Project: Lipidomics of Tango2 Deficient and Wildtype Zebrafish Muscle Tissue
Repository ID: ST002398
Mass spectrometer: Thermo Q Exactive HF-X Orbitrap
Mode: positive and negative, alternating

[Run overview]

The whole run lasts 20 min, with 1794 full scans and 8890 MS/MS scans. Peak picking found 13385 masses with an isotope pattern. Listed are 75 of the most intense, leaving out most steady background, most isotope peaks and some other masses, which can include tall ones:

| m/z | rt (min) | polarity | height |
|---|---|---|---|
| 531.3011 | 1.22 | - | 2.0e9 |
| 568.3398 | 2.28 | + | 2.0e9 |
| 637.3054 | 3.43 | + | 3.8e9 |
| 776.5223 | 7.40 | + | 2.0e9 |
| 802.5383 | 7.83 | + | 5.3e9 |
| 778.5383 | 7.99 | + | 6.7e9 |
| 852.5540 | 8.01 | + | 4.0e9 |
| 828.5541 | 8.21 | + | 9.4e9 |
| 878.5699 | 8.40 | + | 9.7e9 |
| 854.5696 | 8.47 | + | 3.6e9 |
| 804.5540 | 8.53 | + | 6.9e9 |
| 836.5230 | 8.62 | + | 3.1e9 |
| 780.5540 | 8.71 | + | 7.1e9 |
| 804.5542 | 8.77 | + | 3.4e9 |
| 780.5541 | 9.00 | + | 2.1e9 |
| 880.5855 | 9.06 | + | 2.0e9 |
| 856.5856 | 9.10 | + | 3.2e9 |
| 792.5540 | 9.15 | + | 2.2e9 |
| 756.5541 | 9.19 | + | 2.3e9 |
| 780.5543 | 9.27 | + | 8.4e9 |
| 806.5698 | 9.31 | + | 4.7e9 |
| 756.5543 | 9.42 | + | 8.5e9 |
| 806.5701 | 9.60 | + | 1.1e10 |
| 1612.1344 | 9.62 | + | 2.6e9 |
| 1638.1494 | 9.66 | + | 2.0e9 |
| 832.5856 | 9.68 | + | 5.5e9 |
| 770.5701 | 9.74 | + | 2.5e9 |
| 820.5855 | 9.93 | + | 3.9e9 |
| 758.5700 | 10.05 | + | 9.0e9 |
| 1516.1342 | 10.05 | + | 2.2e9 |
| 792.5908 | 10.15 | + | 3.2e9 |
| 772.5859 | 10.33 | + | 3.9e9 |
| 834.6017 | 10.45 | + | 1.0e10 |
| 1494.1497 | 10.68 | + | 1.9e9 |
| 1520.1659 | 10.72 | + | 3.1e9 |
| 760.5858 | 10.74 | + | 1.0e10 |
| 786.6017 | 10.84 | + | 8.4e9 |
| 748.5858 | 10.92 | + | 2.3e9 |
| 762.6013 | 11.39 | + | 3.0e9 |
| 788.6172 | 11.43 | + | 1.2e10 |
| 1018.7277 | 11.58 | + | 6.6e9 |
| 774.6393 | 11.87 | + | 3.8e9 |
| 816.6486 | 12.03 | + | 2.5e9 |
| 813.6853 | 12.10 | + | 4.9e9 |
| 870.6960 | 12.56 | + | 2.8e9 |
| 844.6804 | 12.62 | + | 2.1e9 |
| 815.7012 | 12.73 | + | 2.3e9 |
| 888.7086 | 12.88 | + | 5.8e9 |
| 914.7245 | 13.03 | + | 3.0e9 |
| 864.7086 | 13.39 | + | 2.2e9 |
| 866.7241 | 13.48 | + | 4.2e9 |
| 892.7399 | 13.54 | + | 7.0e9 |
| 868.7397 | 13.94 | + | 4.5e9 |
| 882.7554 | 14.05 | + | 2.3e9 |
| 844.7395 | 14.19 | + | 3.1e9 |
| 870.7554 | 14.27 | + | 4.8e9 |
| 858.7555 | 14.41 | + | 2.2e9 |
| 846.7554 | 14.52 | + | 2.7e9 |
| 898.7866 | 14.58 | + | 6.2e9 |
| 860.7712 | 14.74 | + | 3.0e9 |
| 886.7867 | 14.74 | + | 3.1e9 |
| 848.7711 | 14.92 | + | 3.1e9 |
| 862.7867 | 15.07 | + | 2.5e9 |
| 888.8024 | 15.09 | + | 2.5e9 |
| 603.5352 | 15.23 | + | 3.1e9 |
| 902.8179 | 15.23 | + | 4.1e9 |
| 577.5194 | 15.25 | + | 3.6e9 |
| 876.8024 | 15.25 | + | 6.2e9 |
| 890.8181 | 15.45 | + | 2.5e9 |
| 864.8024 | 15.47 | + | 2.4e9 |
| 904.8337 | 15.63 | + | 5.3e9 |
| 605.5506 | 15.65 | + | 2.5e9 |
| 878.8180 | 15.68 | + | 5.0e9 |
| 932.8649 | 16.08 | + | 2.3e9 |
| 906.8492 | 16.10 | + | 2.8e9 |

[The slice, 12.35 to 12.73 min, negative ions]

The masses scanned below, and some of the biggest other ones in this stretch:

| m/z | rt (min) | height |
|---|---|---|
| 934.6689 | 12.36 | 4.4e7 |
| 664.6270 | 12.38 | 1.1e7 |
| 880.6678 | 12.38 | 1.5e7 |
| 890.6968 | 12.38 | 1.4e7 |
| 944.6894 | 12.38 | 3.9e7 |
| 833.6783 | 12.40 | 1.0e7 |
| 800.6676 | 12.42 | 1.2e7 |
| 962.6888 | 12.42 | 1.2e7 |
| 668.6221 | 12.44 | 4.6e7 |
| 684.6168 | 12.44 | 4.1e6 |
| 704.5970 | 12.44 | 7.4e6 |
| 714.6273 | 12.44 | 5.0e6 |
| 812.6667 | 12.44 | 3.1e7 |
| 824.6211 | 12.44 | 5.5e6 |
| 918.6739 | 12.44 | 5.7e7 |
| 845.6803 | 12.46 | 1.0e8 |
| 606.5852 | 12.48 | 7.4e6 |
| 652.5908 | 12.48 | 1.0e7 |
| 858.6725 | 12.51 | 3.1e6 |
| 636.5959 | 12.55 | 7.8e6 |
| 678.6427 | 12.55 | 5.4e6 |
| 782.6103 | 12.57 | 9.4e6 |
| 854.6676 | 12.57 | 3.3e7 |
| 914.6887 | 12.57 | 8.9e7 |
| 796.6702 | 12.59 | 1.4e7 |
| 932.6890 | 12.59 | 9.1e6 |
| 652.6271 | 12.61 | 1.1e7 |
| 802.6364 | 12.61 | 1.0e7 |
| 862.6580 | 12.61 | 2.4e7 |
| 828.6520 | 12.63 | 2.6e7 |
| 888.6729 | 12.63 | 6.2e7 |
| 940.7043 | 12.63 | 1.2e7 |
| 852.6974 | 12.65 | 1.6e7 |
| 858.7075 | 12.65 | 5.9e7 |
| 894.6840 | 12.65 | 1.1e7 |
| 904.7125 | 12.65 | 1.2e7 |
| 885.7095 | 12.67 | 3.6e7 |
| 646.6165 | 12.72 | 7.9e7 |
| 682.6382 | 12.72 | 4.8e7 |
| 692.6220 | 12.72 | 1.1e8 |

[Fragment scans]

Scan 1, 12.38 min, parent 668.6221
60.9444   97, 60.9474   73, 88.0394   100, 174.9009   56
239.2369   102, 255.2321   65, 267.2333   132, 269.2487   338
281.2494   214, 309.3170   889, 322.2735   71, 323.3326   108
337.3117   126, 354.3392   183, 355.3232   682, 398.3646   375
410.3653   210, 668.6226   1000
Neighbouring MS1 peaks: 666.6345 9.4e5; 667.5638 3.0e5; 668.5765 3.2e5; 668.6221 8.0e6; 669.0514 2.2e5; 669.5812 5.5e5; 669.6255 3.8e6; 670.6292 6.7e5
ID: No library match. Ranked ion formulas (unconfirmed): C41H82NO5-, score 0.80. If right, neutral C39H79NO3, [M+CH3COO]-. Under C41H82NO5-: peaks explained: 410.3653 C25H48NO3-, 398.3646 C24H48NO3-, 355.3232 C22H43O3-, 354.3392 C22H44NO2-, 337.3117 C22H41O2-, 323.3326 C22H43O-, 309.3170 C21H41O-, 281.2494 C18H33O2-, 267.2333 C17H31O2-.

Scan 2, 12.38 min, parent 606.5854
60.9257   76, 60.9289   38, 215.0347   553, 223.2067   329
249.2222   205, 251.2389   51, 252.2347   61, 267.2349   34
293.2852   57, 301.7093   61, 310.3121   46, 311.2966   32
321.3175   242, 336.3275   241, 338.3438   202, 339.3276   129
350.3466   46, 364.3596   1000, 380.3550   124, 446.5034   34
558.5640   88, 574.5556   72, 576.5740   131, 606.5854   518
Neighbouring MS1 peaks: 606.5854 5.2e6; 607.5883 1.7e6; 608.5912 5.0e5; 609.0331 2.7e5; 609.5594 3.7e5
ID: C39H76NO3-; most likely C39H77NO3 as [M-H]-. No structure assigned. (p = 0.96).
Annotated peaks:
251.2389 C17H31O-
252.2347 C16H30NO-
293.2852 C20H37O-
310.3121 C20H40NO-
321.3175 C22H41O-
336.3275 C22H42NO-
338.3438 C22H44NO-
339.3276 C22H43O2-
364.3596 C24H46NO-
380.3550 C24H46NO2-
558.5640 C38H72NO-
576.5740 C38H74NO2-
606.5854 C39H76NO3- precursor

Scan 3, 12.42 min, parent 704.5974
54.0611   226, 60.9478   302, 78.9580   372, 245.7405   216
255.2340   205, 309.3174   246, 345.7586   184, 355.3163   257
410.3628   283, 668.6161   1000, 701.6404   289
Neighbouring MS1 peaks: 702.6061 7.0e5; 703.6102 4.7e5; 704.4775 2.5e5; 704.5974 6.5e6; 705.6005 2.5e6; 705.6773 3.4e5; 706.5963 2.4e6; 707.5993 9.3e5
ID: Ion formula C41H83ClNO5-; adduct and structure open. Another ion of the same compound would help confirm this.

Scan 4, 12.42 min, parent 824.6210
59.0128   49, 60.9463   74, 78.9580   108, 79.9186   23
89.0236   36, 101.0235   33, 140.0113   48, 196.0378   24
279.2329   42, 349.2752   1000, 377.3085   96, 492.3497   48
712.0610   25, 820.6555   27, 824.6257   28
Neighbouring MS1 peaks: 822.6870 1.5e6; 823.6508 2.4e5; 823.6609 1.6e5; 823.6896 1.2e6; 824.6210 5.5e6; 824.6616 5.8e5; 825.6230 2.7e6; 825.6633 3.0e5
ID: Best ion formula, uncertain: C45H85F3NO8-. Another ion of the same compound would help confirm this. (p = 0.62).
Annotated peaks:
279.2329 C16H30F3-
824.6257 C45H85F3NO8- precursor

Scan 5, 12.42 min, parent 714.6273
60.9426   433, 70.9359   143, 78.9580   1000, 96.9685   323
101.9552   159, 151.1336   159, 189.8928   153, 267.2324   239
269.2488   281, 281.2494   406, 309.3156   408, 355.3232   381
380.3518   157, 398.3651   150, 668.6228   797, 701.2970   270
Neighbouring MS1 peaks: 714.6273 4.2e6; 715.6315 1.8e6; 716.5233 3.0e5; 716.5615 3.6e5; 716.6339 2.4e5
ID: Appears at about the same time as scan 3, and together they fit one molecule, C41H83NO5, as [M+Cl]- there and [M+HCOO]- here. So this ion is probably C42H84NO7-.

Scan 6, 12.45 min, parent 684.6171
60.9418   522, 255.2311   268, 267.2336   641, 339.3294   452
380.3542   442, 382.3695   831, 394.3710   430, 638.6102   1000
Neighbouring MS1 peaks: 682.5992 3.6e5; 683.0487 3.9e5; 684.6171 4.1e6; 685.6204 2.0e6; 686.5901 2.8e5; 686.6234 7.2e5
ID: Ion formula C41H82NO6-; adduct and structure open. (p = 1.00).
Annotated peaks:
267.2336 C17H31O2-
339.3294 C22H43O2-
380.3542 C24H46NO2-
382.3695 C24H48NO2-
394.3710 C25H48NO2-
638.6102 C40H80NO4-

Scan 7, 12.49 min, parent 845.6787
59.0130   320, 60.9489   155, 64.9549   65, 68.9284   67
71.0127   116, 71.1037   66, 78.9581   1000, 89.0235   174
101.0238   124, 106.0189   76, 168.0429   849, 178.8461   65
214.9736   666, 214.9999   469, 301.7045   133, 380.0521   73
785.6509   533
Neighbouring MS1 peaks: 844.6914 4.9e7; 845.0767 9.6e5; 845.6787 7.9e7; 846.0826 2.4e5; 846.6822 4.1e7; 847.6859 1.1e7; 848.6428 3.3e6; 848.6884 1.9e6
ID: Best ion formula, uncertain: C47H94N2O8P-.

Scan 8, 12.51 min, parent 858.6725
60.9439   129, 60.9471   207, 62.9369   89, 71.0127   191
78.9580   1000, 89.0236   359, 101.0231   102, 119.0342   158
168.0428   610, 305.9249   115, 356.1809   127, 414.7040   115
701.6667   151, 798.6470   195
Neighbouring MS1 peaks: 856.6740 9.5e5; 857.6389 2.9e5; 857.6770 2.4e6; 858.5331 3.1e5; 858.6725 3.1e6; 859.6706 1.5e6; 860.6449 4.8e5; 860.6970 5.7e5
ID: Best ion formula, uncertain: C48H92NO11-. Another ion of the same compound would help confirm this.

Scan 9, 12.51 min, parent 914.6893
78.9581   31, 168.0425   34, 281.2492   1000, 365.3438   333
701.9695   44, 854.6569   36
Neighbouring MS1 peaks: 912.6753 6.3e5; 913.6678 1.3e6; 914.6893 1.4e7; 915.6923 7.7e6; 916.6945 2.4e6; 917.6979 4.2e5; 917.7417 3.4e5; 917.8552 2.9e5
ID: Best ion formula, uncertain: C51H97NO10P-. Another ion of the same compound would help confirm this. (p = 0.52).
Annotated peaks:
281.2492 C18H33O2-
365.3438 C24H45O2-

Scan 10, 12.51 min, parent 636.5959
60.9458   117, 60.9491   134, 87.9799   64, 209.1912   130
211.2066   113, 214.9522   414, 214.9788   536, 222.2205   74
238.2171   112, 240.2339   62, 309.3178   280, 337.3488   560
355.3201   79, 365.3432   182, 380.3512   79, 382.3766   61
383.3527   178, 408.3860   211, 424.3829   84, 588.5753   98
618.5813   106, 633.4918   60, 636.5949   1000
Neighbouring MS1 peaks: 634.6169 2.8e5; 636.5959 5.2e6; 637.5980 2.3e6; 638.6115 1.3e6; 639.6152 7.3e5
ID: C40H78NO4-; most likely C40H79NO4 as [M-H]-. No structure assigned.

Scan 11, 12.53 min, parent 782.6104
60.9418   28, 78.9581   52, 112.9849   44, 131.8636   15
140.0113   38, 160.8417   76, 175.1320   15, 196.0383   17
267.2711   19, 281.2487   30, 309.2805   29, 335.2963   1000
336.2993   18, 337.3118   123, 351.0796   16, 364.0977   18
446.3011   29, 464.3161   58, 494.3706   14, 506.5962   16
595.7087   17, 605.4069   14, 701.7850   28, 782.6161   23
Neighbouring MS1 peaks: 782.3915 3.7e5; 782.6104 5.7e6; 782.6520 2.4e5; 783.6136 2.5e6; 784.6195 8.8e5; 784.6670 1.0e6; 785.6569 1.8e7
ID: C45H85NO7P-; most likely C45H86NO7P as [M-H]-. No structure assigned. (p = 0.97).
Annotated peaks:
335.2963 C22H39O2-
337.3118 C22H41O2-
464.3161 C23H47NO6P-
782.6161 C45H85NO7P- precursor

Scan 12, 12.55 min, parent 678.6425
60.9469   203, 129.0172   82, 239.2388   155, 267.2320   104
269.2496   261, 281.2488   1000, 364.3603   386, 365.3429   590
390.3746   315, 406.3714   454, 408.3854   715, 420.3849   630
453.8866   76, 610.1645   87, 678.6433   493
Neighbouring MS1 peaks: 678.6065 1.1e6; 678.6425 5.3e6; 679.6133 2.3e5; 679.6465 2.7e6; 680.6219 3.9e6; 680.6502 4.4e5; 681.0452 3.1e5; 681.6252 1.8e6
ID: Best ion formula, uncertain: C43H84NO4-. Another ion of the same compound would help confirm this. (p = 0.51).
Annotated peaks:
239.2388 C16H31O-
269.2496 C17H33O2-
281.2488 C18H33O2-
364.3603 C24H46NO-
365.3429 C24H45O2-
390.3746 C26H48NO-
406.3714 C26H48NO2-
408.3854 C26H50NO2-
420.3849 C27H50NO2-
678.6433 C43H84NO4- precursor

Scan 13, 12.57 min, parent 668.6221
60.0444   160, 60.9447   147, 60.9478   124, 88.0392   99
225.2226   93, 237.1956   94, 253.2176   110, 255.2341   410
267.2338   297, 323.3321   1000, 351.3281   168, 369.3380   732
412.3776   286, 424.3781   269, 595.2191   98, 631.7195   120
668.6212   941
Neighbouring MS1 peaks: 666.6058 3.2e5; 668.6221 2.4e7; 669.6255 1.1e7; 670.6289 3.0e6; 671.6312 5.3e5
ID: Elutes with scan 3, and the two masses fit one molecule, C41H83NO5, as [M+Cl]- there and [M-H]- here. That would make the ion C41H82NO5-.
Annotated peaks:
225.2226 C15H29O-
253.2176 C16H29O2-
255.2341 C16H31O2-
267.2338 C17H31O2-
323.3321 C22H43O-
351.3281 C23H43O2-
369.3380 C23H45O3-
668.6212 C41H82NO5- precursor

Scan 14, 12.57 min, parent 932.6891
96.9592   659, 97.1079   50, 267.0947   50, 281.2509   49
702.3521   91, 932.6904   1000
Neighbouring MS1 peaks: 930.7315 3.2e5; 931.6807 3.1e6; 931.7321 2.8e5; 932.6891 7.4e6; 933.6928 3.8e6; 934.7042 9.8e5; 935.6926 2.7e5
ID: Best ion formula, uncertain: C51H98NO11S-.

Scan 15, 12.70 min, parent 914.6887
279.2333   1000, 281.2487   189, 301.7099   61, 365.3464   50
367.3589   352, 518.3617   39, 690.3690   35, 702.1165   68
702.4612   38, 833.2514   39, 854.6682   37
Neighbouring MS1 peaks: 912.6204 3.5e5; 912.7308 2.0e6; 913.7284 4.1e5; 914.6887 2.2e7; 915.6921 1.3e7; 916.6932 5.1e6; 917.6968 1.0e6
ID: Lipid: PC 18:2_24:0 (C50H96NO8P, [M+HCOO]-). Double-bond positions are not determined.
Annotated peaks:
279.2333 C18H31O2-
367.3589 C24H47O2-

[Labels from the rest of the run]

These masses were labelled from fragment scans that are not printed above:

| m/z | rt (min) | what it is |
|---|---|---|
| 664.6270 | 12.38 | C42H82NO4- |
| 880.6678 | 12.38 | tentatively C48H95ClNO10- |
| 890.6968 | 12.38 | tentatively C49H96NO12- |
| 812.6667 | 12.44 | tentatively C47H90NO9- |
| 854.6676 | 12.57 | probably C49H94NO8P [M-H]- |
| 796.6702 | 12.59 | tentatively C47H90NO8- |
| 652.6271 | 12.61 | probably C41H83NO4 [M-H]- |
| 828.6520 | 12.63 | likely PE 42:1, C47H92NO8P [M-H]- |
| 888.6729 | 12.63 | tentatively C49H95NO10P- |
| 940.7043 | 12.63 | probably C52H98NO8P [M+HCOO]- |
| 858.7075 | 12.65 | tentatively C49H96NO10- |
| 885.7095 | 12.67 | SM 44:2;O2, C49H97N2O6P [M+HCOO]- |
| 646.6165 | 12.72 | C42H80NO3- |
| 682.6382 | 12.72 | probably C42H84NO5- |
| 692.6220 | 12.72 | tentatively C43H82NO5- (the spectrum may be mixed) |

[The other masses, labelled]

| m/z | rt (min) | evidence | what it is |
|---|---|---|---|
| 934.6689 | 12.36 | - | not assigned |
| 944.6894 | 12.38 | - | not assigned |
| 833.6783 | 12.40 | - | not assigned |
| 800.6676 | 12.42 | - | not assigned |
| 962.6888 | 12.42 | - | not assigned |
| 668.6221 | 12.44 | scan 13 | probably C41H83NO5 [M-H]- |
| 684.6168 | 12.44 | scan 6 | C41H82NO6- |
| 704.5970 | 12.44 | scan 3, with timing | probably [M+Cl]- of the molecule that gives 668.6221 (C41H83NO5) |
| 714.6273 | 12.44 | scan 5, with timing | probably [M+HCOO]- of the molecule that gives 668.6221 (C41H83NO5) |
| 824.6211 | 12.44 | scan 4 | tentatively C45H85F3NO8- |
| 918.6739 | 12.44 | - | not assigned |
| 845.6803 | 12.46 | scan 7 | tentatively C47H94N2O8P- |
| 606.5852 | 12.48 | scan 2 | probably C39H77NO3 [M-H]- |
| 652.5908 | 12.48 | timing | probably [M+HCOO]- of the molecule that gives 606.5852 (C39H77NO3) |
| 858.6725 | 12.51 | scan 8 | tentatively C48H92NO11- |
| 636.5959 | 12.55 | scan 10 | probably C40H79NO4 [M-H]- |
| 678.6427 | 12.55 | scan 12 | tentatively C43H84NO4- |
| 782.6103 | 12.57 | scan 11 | probably C45H86NO7P [M-H]- |
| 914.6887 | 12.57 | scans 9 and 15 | PC 18:2_24:0, C50H96NO8P [M+HCOO]- |
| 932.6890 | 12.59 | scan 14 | tentatively C51H98NO11S- |
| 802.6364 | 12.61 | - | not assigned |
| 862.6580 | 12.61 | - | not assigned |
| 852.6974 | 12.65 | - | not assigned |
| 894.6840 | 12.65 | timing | probably [M+Cl]- of the molecule that gives 858.7075 (tentatively C49H97NO10) |
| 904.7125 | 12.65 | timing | probably [M+HCOO]- of the molecule that gives 858.7075 (tentatively C49H97NO10) |

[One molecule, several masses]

- At 12.44 min, 3 masses probably come from one molecule, C41H83NO5: 668.6221 [M-H]-, 714.6273 [M+HCOO]- and 704.5970 [M+Cl]-.
- At 12.48 min, 2 masses probably come from one molecule, C39H77NO3: 606.5852 [M-H]- and 652.5908 [M+HCOO]-.
- At 12.65 min, 3 masses probably come from one molecule, C49H97NO10: 858.7075 [M-H]-, 904.7125 [M+HCOO]- and 894.6840 [M+Cl]-.